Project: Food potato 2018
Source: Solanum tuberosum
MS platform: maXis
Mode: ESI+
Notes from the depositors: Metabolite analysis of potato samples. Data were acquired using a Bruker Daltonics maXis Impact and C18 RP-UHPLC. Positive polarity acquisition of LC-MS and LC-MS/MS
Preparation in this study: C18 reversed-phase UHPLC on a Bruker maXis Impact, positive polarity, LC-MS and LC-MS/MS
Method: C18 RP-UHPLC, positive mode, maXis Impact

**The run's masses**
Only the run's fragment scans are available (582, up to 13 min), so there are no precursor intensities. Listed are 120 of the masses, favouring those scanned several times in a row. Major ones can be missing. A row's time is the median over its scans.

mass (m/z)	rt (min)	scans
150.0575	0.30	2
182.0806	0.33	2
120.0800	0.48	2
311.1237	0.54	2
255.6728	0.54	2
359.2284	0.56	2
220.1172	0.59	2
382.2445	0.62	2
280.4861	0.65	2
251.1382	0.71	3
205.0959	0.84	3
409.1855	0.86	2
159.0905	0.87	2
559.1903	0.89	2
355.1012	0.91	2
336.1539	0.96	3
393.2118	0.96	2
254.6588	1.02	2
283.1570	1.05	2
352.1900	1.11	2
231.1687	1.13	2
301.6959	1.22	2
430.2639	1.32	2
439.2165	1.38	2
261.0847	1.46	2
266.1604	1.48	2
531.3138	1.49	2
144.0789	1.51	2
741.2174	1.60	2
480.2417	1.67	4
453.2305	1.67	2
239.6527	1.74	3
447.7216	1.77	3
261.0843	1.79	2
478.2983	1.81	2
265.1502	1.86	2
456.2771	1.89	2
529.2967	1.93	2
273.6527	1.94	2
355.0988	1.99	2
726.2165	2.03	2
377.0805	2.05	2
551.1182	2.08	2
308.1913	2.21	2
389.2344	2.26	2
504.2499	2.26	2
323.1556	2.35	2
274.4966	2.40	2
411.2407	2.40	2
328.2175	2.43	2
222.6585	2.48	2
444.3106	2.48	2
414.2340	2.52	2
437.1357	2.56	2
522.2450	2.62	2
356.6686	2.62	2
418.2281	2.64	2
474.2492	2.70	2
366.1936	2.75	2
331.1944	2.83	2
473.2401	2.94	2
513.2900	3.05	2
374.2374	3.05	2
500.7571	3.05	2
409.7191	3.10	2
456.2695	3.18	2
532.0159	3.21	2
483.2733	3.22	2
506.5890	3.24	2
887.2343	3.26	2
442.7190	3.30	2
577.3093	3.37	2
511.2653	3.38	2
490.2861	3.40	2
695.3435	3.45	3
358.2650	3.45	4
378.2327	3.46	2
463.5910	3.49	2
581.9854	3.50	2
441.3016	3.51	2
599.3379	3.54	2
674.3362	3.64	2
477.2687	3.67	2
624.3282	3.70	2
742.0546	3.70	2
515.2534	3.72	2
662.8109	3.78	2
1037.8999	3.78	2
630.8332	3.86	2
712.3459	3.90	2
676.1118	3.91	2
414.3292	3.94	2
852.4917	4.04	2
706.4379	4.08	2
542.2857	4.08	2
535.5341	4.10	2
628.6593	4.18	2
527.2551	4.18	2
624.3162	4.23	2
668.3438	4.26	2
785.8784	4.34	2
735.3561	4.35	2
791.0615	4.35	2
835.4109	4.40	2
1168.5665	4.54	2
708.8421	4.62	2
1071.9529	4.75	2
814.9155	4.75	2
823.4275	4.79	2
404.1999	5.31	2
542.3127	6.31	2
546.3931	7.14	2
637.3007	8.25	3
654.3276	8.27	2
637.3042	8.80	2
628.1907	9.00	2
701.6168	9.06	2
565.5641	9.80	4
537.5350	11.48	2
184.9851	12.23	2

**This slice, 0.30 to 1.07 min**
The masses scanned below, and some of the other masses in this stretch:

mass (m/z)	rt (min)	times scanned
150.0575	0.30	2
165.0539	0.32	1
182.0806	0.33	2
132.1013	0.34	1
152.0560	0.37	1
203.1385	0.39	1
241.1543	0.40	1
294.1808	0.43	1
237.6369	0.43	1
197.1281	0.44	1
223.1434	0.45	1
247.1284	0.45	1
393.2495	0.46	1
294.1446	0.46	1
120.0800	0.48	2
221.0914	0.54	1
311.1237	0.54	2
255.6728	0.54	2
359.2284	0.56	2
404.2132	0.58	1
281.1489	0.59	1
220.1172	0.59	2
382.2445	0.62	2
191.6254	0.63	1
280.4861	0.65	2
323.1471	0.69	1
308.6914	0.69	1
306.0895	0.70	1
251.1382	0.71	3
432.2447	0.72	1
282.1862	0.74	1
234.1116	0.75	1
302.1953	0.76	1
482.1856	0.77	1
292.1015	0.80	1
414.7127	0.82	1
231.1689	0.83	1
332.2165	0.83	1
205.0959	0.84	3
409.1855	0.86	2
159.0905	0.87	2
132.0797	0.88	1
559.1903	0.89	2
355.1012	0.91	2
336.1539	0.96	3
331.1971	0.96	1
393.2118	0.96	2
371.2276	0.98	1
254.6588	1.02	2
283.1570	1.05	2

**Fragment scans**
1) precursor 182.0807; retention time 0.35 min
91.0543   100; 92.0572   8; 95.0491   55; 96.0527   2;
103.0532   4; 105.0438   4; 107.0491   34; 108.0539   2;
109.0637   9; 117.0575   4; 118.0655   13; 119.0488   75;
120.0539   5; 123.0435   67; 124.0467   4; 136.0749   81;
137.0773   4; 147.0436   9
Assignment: C9H11NO3, seen as [M+H]+. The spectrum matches Tyrosine, O=C(O)C(N)Cc1ccc(O)cc1 (MSI level 2). Belongs to Organic acids and derivatives / Carboxylic acids and derivatives.
Peaks: 91.0543 C7H7+ benzyl/tropylium | 95.0491 C6H7O+ (*c1ccc(O)cc1) | 103.0532 C8H7+ (loss of CH5NO3) | 107.0491 C7H7O+ hydroxybenzyl | 109.0637 C7H9O+ (*Cc1ccc(O)cc1) | 118.0655 C8H8N+ (loss of CH2O2 + H2O) | 119.0488 C8H7O+ (loss of CH5NO2) | 123.0435 C7H7O2+ (loss of C2H5NO) | 147.0436 C9H7O2+ (loss of H2O + NH3)

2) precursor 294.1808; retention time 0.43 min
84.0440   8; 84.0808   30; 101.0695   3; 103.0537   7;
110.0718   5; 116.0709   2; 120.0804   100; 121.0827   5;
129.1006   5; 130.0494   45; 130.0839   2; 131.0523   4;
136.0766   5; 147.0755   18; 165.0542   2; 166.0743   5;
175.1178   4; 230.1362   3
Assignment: Ion C15H24N3O3+, likely [M+H]+ of C15H23N3O3; structure open. Likely class: Carboxylic acids and derivatives.
Structure candidates for C15H23N3O3 [M+H]+, most likely first: phenylalanyllysine, NCCCCC(NC(=O)C(N)Cc1ccccc1)C(=O)O 39% | Lysylphenylalanine, NCCCCC(N)C(=O)NC(Cc1ccccc1)C(=O)O 25% | NC(CCCCNC(=O)C(N)Cc1ccccc1)C(=O)O 3% | none of these 33%
Peaks: 84.0440 C4H6NO+ | 84.0808 C5H10N+ | 103.0537 C8H7+ | 130.0494 C5H8NO3+ | 147.0755 C5H11N2O3+

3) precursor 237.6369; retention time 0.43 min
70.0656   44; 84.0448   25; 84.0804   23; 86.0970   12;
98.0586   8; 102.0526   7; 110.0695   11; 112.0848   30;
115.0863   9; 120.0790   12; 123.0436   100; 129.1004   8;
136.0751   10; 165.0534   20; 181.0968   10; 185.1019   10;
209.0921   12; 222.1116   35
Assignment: No confident formula. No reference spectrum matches.

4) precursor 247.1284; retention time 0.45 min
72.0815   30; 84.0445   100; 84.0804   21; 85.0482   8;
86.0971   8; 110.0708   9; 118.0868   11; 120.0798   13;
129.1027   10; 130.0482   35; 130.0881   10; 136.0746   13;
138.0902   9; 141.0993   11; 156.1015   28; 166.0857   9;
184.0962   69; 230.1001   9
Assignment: Ion C10H19N2O5+, likely [M+H]+ of C10H18N2O5; structure open. Likely class: Carboxylic acids and derivatives.
Structure candidates for C10H18N2O5 [M+H]+, most likely first: gamma-glutamylvaline, CC(C)C(NC(=O)CCC(N)C(=O)O)C(=O)O 45% | 2-amino-5-[[(1S)-1-carboxybutyl]amino]-5-oxopentanoic acid, CCCC(NC(=O)CCC(N)C(=O)O)C(=O)O 5% | none of these 50%
Peaks: 72.0815 C4H10N+ | 84.0445 C4H6NO+ | 84.0804 C5H10N+ | 86.0971 C5H12N+ | 118.0868 C5H12NO2+ | 130.0482 C5H8NO3+ | 138.0902 C8H12NO+ | 141.0993 C7H13N2O+ | 156.1015 C8H14NO2+ (loss of C2H5NO3) | 166.0857 C9H12NO2+ | 184.0962 C9H14NO3+ (loss of CH5NO2) | 230.1001 C10H16NO5+ (loss of NH3)

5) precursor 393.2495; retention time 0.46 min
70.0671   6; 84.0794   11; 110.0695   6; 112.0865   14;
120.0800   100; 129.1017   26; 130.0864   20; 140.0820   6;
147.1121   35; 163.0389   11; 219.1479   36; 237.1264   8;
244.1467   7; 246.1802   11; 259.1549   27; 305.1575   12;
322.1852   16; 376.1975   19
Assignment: Tentatively phenylalanylvalyllysine, CC(C)C(NC(=O)C(N)Cc1ccccc1)C(=O)NC(CCCCN)C(=O)O or a related isomer (C20H32N4O4, [M+H]+). Likely class: Polypeptides.
Peaks: 84.0794 C5H10N+ | 110.0695 C5H8N3+ | 112.0865 C5H10N3+ | 130.0864 C6H12NO2+ | 147.1121 C6H15N2O2+ | 163.0389 C9H7O3+ | 219.1479 C13H19N2O+ | 237.1264 C17H17O+ | 246.1802 C11H24N3O3+ | 259.1549 C14H19N4O+ | 305.1575 C15H21N4O3+ (loss of C5H12O)

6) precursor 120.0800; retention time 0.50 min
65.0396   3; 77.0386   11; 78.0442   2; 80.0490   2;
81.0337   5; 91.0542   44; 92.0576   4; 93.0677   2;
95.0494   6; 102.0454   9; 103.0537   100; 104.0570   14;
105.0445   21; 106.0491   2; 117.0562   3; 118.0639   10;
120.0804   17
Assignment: The ion is C8H10N+. Possibly formed in the source.
Peaks: 77.0386 C6H5+ (loss of C2H5N) | 91.0542 C7H7+ (loss of CH3N) | 103.0537 C8H7+ (loss of NH3)

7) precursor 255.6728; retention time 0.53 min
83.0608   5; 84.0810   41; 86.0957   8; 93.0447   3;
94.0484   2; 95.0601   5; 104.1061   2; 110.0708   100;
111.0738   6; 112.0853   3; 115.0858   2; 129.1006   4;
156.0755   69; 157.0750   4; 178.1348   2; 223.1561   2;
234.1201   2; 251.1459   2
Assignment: No confident formula. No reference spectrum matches.

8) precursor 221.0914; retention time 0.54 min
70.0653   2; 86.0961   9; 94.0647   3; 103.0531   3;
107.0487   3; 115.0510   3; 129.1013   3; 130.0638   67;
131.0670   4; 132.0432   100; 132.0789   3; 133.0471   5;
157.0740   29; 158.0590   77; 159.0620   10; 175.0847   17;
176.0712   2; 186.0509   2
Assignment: Tentatively Oxindolylalanine, NC(CC1C(=O)Nc2ccccc21)C(=O)O (C11H12N2O3, [M+H]+).
Structure candidates for C11H12N2O3 [M+H]+, most likely first: Oxindolylalanine, NC(CC1C(=O)Nc2ccccc21)C(=O)O 55% | O=C(O)C1CC2c3ccccc3NOC2N1 6% | O=C(O)C1CC2(O)c3ccccc3NC2N1 5% | none of these 34%
Peaks: 130.0638 C9H8N+ (loss of C2H5NO3) | 132.0432 C8H6NO+ (loss of C3H7NO2) | 157.0740 C10H9N2+ (loss of CH2O2 + H2O) | 158.0590 C10H8NO+ (loss of CH5NO2) | 175.0847 C10H11N2O+ (loss of CH2O2)

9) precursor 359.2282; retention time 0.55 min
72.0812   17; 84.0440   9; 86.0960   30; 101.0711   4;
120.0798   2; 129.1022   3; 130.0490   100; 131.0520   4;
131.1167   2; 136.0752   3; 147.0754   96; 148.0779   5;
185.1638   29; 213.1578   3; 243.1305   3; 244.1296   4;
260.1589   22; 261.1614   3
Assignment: Tentatively Val-Ile-Gln, CCC(C)C(NC(=O)C(N)C(C)C)C(=O)NC(CCC(N)=O)C(=O)O or a related isomer (C16H30N4O5, [M+H]+). Likely class: Polypeptides.
Peaks: 72.0812 C4H10N+ | 84.0440 C4H6NO+ | 86.0960 C5H12N+ | 130.0490 C5H8NO3+ | 147.0754 C5H11N2O3+ | 185.1638 C10H21N2O+ | 260.1589 C11H22N3O4+ (loss of C5H9NO)

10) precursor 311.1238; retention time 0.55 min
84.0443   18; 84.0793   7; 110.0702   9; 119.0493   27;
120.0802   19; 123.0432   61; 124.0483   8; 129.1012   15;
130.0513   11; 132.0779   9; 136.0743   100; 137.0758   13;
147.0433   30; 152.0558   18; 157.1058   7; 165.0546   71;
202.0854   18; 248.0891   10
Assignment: Tentative: Glutamyltyrosine (C14H18N2O6, [M+H]+), c1(CC(NC(=O)CCC(N)C(=O)O)C(=O)O)ccc(O)cc1, or a close isomer. (Organic acids and derivatives / Carboxylic acids and derivatives).
Peaks: 84.0443 C4H6NO+ | 119.0493 C8H7O+ | 123.0432 C7H7O2+ | 147.0433 C9H7O2+ | 165.0546 C9H9O3+ | 202.0854 C12H12NO2+ | 248.0891 C13H14NO4+ (loss of CH5NO2)

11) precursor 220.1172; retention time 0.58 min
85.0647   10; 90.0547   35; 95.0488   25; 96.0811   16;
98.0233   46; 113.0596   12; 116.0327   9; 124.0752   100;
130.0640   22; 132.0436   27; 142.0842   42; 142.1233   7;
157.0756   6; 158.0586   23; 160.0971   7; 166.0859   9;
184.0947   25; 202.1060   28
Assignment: The ion is C9H18NO5+. Likely class: Organooxygen compounds.
Peaks: 85.0647 C5H9O+ | 90.0547 C3H8NO2+ | 95.0488 C6H7O+ | 96.0811 C6H10N+ | 98.0233 C4H4NO2+ | 113.0596 C6H9O2+ | 116.0327 C4H6NO3+ | 124.0752 C7H10NO+ | 130.0640 C9H8N+ | 132.0436 C8H6NO+ | 142.0842 C7H12NO2+ (loss of C2H6O3) | 142.1233 C8H16NO+ (loss of CH2O4) | 160.0971 C7H14NO3+ (loss of C2H4O2) | 166.0859 C9H12NO2+ (loss of 3 H2O) | 184.0947 C9H14NO3+ (loss of 2 H2O) | 202.1060 C9H16NO4+ (loss of H2O)

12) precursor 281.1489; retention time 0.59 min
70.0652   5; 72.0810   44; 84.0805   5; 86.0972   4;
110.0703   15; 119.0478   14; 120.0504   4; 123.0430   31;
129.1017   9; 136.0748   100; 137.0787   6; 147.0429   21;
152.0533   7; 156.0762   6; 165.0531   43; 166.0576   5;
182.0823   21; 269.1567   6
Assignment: Ion C14H21N2O4+, likely [M+H]+ of C14H20N2O4; structure open. Likely class: Carboxylic acids and derivatives.
Peaks: 70.0652 C4H8N+ | 72.0810 C4H10N+ | 84.0805 C5H10N+ | 119.0478 C8H7O+ | 123.0430 C7H7O2+ | 147.0429 C9H7O2+ | 165.0531 C9H9O3+

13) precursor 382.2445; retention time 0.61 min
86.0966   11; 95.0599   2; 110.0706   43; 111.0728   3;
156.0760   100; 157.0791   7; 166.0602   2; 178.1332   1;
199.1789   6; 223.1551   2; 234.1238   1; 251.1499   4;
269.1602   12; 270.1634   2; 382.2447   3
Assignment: Tentatively CCC(C)C(NC(=O)C(N)CC(C)C)C(=O)NC(Cc1cnc[nH]1)C(=O)O or a related isomer (C18H31N5O4, [M+H]+). Likely class: Polypeptides.
Peaks: 86.0966 C5H12N+ | 110.0706 C5H8N3+ | 156.0760 C6H10N3O2+ | 199.1789 C11H23N2O+ | 382.2447 C18H32N5O4+ (precursor)

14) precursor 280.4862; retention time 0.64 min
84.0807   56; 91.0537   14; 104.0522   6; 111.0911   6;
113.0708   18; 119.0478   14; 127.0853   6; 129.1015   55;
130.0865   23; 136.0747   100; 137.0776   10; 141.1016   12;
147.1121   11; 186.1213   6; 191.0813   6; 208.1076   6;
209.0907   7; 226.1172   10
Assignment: No confident formula. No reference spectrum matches.

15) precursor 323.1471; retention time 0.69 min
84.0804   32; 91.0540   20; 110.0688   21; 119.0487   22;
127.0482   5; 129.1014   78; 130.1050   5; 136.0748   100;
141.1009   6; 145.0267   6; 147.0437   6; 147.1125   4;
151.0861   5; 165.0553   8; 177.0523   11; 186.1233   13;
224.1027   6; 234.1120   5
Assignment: Small ions: 84.0804 C5H10N+. Tentative formulas, best first: C18H19N4O2+ 0.21. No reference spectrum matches.

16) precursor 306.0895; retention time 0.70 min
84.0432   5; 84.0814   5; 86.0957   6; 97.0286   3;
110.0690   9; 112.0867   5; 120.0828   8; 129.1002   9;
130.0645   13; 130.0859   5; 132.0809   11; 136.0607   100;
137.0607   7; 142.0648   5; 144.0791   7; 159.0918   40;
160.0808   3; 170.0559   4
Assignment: Best ion formula, uncertain: C13H17NNaO6+. This ion alone may not settle the call.
Peaks: 84.0814 C5H10N+ | 86.0957 C5H12N+ | 130.0645 C9H8N+ | 130.0859 C6H12NO2+ | 132.0809 C9H10N+ | 142.0648 C10H8N+ | 170.0559 C9H9NNaO+

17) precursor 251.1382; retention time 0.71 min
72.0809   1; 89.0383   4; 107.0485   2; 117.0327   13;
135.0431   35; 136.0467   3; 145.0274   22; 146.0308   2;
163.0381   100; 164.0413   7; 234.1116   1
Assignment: Likely Caffeoyl putrescin, NCCCCNC(=O)C=Cc1ccc(O)c(O)c1 (C13H18N2O3, [M+H]+). Likely class: Cinnamic acids and derivatives.
Structure candidates for C13H18N2O3 [M+H]+, most likely first: Caffeoyl putrescin, NCCCCNC(=O)C=Cc1ccc(O)c(O)c1 88% | none of these 12%
Peaks: 117.0327 C8H5O+ | 135.0431 C8H7O2+ (*C=Cc1ccc(O)c(O)c1) | 163.0381 C9H7O3+ caffeoyl acylium

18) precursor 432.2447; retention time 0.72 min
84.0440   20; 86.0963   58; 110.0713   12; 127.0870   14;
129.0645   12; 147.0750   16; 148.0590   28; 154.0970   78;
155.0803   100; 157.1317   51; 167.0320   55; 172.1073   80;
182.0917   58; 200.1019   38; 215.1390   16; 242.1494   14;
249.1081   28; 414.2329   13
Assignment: Ion C18H34N5O7+, likely [M+H]+ of C18H33N5O7; structure open.
Peaks: 84.0440 C4H6NO+ | 86.0963 C5H12N+ | 110.0713 C5H8N3+ | 127.0870 C6H11N2O+ | 129.0645 C5H9N2O2+ | 147.0750 C5H11N2O3+ | 154.0970 C7H12N3O+ | 155.0803 C7H11N2O2+ | 157.1317 C8H17N2O+ | 172.1073 C7H14N3O2+ | 182.0917 C8H12N3O2+ | 200.1019 C8H14N3O3+ | 249.1081 C9H17N2O6+ | 414.2329 C18H32N5O6+ (loss of H2O)

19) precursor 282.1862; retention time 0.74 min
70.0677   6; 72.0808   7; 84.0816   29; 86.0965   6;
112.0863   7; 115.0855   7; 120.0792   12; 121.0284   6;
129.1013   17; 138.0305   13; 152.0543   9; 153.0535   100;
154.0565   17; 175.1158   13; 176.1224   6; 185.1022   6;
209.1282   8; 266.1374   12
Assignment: Small ions: 115.0855 C5H11N2O+, 86.0965 C5H12N+, 84.0816 C5H10N+, 72.0808 C4H10N+. No confident formula. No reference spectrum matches.

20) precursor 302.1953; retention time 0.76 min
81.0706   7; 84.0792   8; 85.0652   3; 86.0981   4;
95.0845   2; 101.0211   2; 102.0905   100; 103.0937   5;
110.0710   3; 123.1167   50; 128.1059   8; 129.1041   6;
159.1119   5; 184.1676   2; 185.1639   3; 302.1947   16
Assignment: Tentatively CC1(C)CC(OC(=O)CCC(=O)O)CC(C)(C)N1CCO (C15H27NO5, [M+H]+).
Structure candidates for C15H27NO5 [M+H]+, most likely first: CC1(C)CC(OC(=O)CCC(=O)O)CC(C)(C)N1CCO 64% | CC1(C)CC(O)CC(C)(C)N1CCOC(=O)CCC(=O)O 5% | CCON1C(C)(C)CC(OC(=O)CCC(=O)O)CC1(C)C 4% | CC(O)N1C(C)(C)CC(OC(=O)CCC(=O)O)CC1(C)C 3% | none of these 24%
Peaks: 81.0706 C6H9+ | 84.0792 C5H10N+ | 102.0905 C5H12NO+ | 123.1167 C9H15+ | 128.1059 C7H14NO+ | 302.1947 C15H28NO5+ (precursor)

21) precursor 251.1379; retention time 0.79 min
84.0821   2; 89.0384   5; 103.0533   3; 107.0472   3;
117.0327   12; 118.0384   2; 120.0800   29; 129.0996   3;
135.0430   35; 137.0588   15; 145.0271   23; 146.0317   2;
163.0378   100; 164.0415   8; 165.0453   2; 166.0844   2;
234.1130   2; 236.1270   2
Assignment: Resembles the [M+H]+ spectrum of Feruloylputrescine (COc1cc(C=CC(=O)NCCCCN)ccc1O, m/z 265.1547); the precursor differs by -CH2. Likely C13H18N2O3, observed as [M+H]+. The link is tentative.
Peaks: 89.0384 C7H5+ | 103.0533 C8H7+ | 117.0327 C8H5O+ | 135.0430 C8H7O2+ | 163.0378 C9H7O3+ (loss of C4H12N2) | 234.1130 C13H16NO3+ (loss of NH3)

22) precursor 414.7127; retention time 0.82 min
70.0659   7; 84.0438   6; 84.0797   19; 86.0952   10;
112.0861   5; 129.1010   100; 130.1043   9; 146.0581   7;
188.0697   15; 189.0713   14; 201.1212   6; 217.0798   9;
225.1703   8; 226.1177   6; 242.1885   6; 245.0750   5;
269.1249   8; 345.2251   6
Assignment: Small ions: 86.0952 C5H12N+, 84.0797 C5H10N+, 70.0659 C4H8N+. No confident formula. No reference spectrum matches.

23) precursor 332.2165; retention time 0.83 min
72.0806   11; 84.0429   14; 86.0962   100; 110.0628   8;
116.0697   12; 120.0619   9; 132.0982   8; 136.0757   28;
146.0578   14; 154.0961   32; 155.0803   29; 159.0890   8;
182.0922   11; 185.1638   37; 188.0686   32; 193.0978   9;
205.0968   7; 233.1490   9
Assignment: Ion C15H30N3O5+, likely [M+H]+ of C15H29N3O5; structure open. A better scan would help confirm this.
Structure candidates for C15H29N3O5 [M+H]+, most likely first: Val-Leu-Thr, CC(C)CC(NC(=O)C(N)C(C)C)C(=O)NC(C(=O)O)C(C)O 6% | Leu-Val-Thr, CC(C)CC(N)C(=O)NC(C(=O)NC(C(=O)O)C(C)O)C(C)C 5% | Val-Ile-Thr, CCC(C)C(NC(=O)C(N)C(C)C)C(=O)NC(C(=O)O)C(C)O 4% | Ile-Ser-Ile, CCC(C)C(N)C(=O)NC(CO)C(=O)NC(C(=O)O)C(C)CC 4% | Ile-Val-Thr, CCC(C)C(N)C(=O)NC(C(=O)NC(C(=O)O)C(C)O)C(C)C 3% | none of these 78%
Peaks: 72.0806 C4H10N+ | 84.0429 C4H6NO+ | 86.0962 C5H12N+ | 116.0697 C5H10NO2+ | 146.0578 C9H8NO+ | 154.0961 C7H12N3O+ | 155.0803 C7H11N2O2+ | 159.0890 C10H11N2+ | 182.0922 C8H12N3O2+ | 185.1638 C10H21N2O+ | 233.1490 C10H21N2O4+ (loss of C5H9NO)

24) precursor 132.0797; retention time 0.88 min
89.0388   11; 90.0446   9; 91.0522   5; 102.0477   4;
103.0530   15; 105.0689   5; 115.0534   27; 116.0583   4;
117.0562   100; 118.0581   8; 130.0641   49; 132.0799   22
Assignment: The ion is C9H10N+. Possibly formed in the source.
Peaks: 89.0388 C7H5+ (loss of C2H5N) | 91.0522 C7H7+ (loss of C2H3N) | 103.0530 C8H7+ (loss of CH3N) | 105.0689 C8H9+ (loss of HCN) | 115.0534 C9H7+ (loss of NH3) | 132.0799 C9H10N+ (precursor)

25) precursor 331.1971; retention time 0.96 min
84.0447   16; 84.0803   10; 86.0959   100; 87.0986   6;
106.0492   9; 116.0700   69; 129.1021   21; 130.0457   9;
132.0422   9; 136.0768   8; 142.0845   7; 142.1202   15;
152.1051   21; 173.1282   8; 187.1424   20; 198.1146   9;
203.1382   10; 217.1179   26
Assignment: Small ions: 116.0700 C5H10NO2+, 86.0959 C5H12N+, 84.0803 C5H10N+, 84.0447 C4H6NO+. No confident formula. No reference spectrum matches.

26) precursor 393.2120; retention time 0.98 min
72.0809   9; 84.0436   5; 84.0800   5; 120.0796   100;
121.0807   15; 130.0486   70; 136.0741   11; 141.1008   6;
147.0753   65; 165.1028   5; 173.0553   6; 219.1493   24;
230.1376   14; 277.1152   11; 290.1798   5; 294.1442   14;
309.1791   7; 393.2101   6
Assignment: Tentatively Val-Phe-Gln, CC(C)C(N)C(=O)NC(Cc1ccccc1)C(=O)NC(CCC(N)=O)C(=O)O or a related isomer (C19H28N4O5, [M+H]+). Likely class: Polypeptides.
Peaks: 72.0809 C4H10N+ | 84.0436 C4H6NO+ | 84.0800 C5H10N+ | 130.0486 C5H8NO3+ | 141.1008 C7H13N2O+ | 147.0753 C5H11N2O3+ | 165.1028 C9H13N2O+ | 173.0553 C6H9N2O4+ | 219.1493 C13H19N2O+ | 230.1376 C11H20NO4+ | 277.1152 C14H17N2O4+ | 294.1442 C14H20N3O4+ (loss of C5H9NO) | 309.1791 C16H25N2O4+ (loss of C3H4N2O) | 393.2101 C19H29N4O5+ (precursor)

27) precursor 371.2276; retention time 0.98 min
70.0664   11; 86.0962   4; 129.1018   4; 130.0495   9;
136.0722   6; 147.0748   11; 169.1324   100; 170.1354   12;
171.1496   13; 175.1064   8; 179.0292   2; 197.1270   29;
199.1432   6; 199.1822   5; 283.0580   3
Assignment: Ion C17H31N4O5+, likely [M+H]+ of C17H30N4O5; structure open.
Structure candidates for C17H30N4O5 [M+H]+, most likely first: CC(C)C(NC(=O)C1CCCN1)C(=O)NC(C(=O)NCC(=O)O)C(C)C (in silico) 9% | CC(C)C(NC(=O)CNC(=O)C(NC(=O)C1CCCN1)C(C)C)C(=O)O (in silico) 4% | none of these 87%
Peaks: 70.0664 C4H8N+ | 86.0962 C5H12N+ | 130.0495 C5H8NO3+ | 147.0748 C5H11N2O3+ | 169.1324 C9H17N2O+ | 171.1496 C9H19N2O+ | 175.1064 C7H15N2O3+ | 197.1270 C10H17N2O2+ | 199.1432 C10H19N2O2+

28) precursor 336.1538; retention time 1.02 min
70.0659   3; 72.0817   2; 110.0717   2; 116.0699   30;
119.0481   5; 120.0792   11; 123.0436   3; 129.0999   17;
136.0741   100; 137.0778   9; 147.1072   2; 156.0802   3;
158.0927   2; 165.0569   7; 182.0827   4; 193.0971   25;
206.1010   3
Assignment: Tentatively Gly-Tyr-Pro, NCC(=O)NC(Cc1ccc(O)cc1)C(=O)N1CCCC1C(=O)O or a related isomer (C16H21N3O5, [M+H]+). Likely class: Carboxylic acids and derivatives.
Structure candidates for C16H21N3O5 [M+H]+, most likely first: Gly-Tyr-Pro, NCC(=O)NC(Cc1ccc(O)cc1)C(=O)N1CCCC1C(=O)O 43% | Tyr-Gly-Pro, NC(Cc1ccc(O)cc1)C(=O)NCC(=O)N1CCCC1C(=O)O 5% | none of these 52%
Peaks: 116.0699 C5H10NO2+ | 119.0481 C8H7O+ | 193.0971 C10H13N2O2+

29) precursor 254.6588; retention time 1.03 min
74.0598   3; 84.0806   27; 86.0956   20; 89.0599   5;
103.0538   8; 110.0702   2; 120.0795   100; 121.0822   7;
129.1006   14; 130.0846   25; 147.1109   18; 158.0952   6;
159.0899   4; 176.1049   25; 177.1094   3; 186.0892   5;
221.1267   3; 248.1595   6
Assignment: No confident formula. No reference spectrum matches.

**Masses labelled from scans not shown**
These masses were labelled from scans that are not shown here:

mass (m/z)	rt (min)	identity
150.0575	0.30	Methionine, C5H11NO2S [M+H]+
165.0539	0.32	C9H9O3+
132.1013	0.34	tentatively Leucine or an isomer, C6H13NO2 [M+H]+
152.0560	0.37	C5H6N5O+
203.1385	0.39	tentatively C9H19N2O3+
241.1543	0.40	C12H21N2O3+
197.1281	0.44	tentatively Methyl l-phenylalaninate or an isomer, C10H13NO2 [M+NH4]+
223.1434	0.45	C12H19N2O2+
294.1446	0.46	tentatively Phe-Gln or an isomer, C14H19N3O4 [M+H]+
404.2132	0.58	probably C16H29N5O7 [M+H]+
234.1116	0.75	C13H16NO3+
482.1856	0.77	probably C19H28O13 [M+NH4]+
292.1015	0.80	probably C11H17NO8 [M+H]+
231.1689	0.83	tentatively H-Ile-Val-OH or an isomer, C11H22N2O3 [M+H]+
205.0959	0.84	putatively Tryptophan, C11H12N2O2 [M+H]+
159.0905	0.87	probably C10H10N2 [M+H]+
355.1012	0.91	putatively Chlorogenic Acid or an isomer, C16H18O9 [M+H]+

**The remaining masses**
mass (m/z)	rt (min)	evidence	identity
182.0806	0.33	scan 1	putatively Tyrosine, C9H11NO3 [M+H]+
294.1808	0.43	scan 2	probably C15H23N3O3 [M+H]+
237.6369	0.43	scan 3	unlabelled
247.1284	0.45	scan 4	probably C10H18N2O5 [M+H]+
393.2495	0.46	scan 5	tentatively phenylalanylvalyllysine or an isomer, C20H32N4O4 [M+H]+
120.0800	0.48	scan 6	C8H10N+
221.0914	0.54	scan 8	tentatively Oxindolylalanine, C11H12N2O3 [M+H]+
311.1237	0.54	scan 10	tentatively Glutamyltyrosine or an isomer, C14H18N2O6 [M+H]+
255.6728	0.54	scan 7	unlabelled
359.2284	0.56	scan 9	tentatively Val-Ile-Gln or an isomer, C16H30N4O5 [M+H]+
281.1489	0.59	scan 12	probably C14H20N2O4 [M+H]+
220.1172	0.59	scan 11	C9H18NO5+
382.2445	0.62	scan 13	tentatively CCC(C)C(NC(=O)C(N)CC(C)C)C(=O)NC(Cc1cnc[nH]1)C(=O)O or an isomer, C18H31N5O4 [M+H]+
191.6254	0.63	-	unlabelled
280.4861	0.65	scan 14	unlabelled
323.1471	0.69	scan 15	unlabelled
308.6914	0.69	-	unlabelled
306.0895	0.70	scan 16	tentatively C13H17NNaO6+
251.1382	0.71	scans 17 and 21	likely Caffeoyl putrescin, C13H18N2O3 [M+H]+
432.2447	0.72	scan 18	probably C18H33N5O7 [M+H]+
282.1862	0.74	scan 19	unlabelled
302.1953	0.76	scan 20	tentatively CC1(C)CC(OC(=O)CCC(=O)O)CC(C)(C)N1CCO, C15H27NO5 [M+H]+, usually a lab contaminant
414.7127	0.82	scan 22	unlabelled
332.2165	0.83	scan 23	probably C15H29N3O5 [M+H]+
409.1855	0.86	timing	probably [2M+H]+ of the molecule that gives 205.0959 (putatively Tryptophan)
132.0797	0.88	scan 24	C9H10N+
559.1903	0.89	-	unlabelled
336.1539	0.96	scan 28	tentatively Gly-Tyr-Pro or an isomer, C16H21N3O5 [M+H]+
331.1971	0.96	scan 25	unlabelled
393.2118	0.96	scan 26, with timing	tentatively Val-Phe-Gln or an isomer, C19H28N4O5 [M+H]+, though it may just be [M+Na]+ of the molecule that gives 371.2276 (C17H30N4O5)
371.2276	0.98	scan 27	probably C17H30N4O5 [M+H]+
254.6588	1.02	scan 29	unlabelled
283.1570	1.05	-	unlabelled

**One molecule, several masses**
- At 0.84 min, 2 masses probably come from one molecule, putatively Tryptophan (C11H12N2O2): 205.0959 [M+H]+ and 409.1855 [2M+H]+.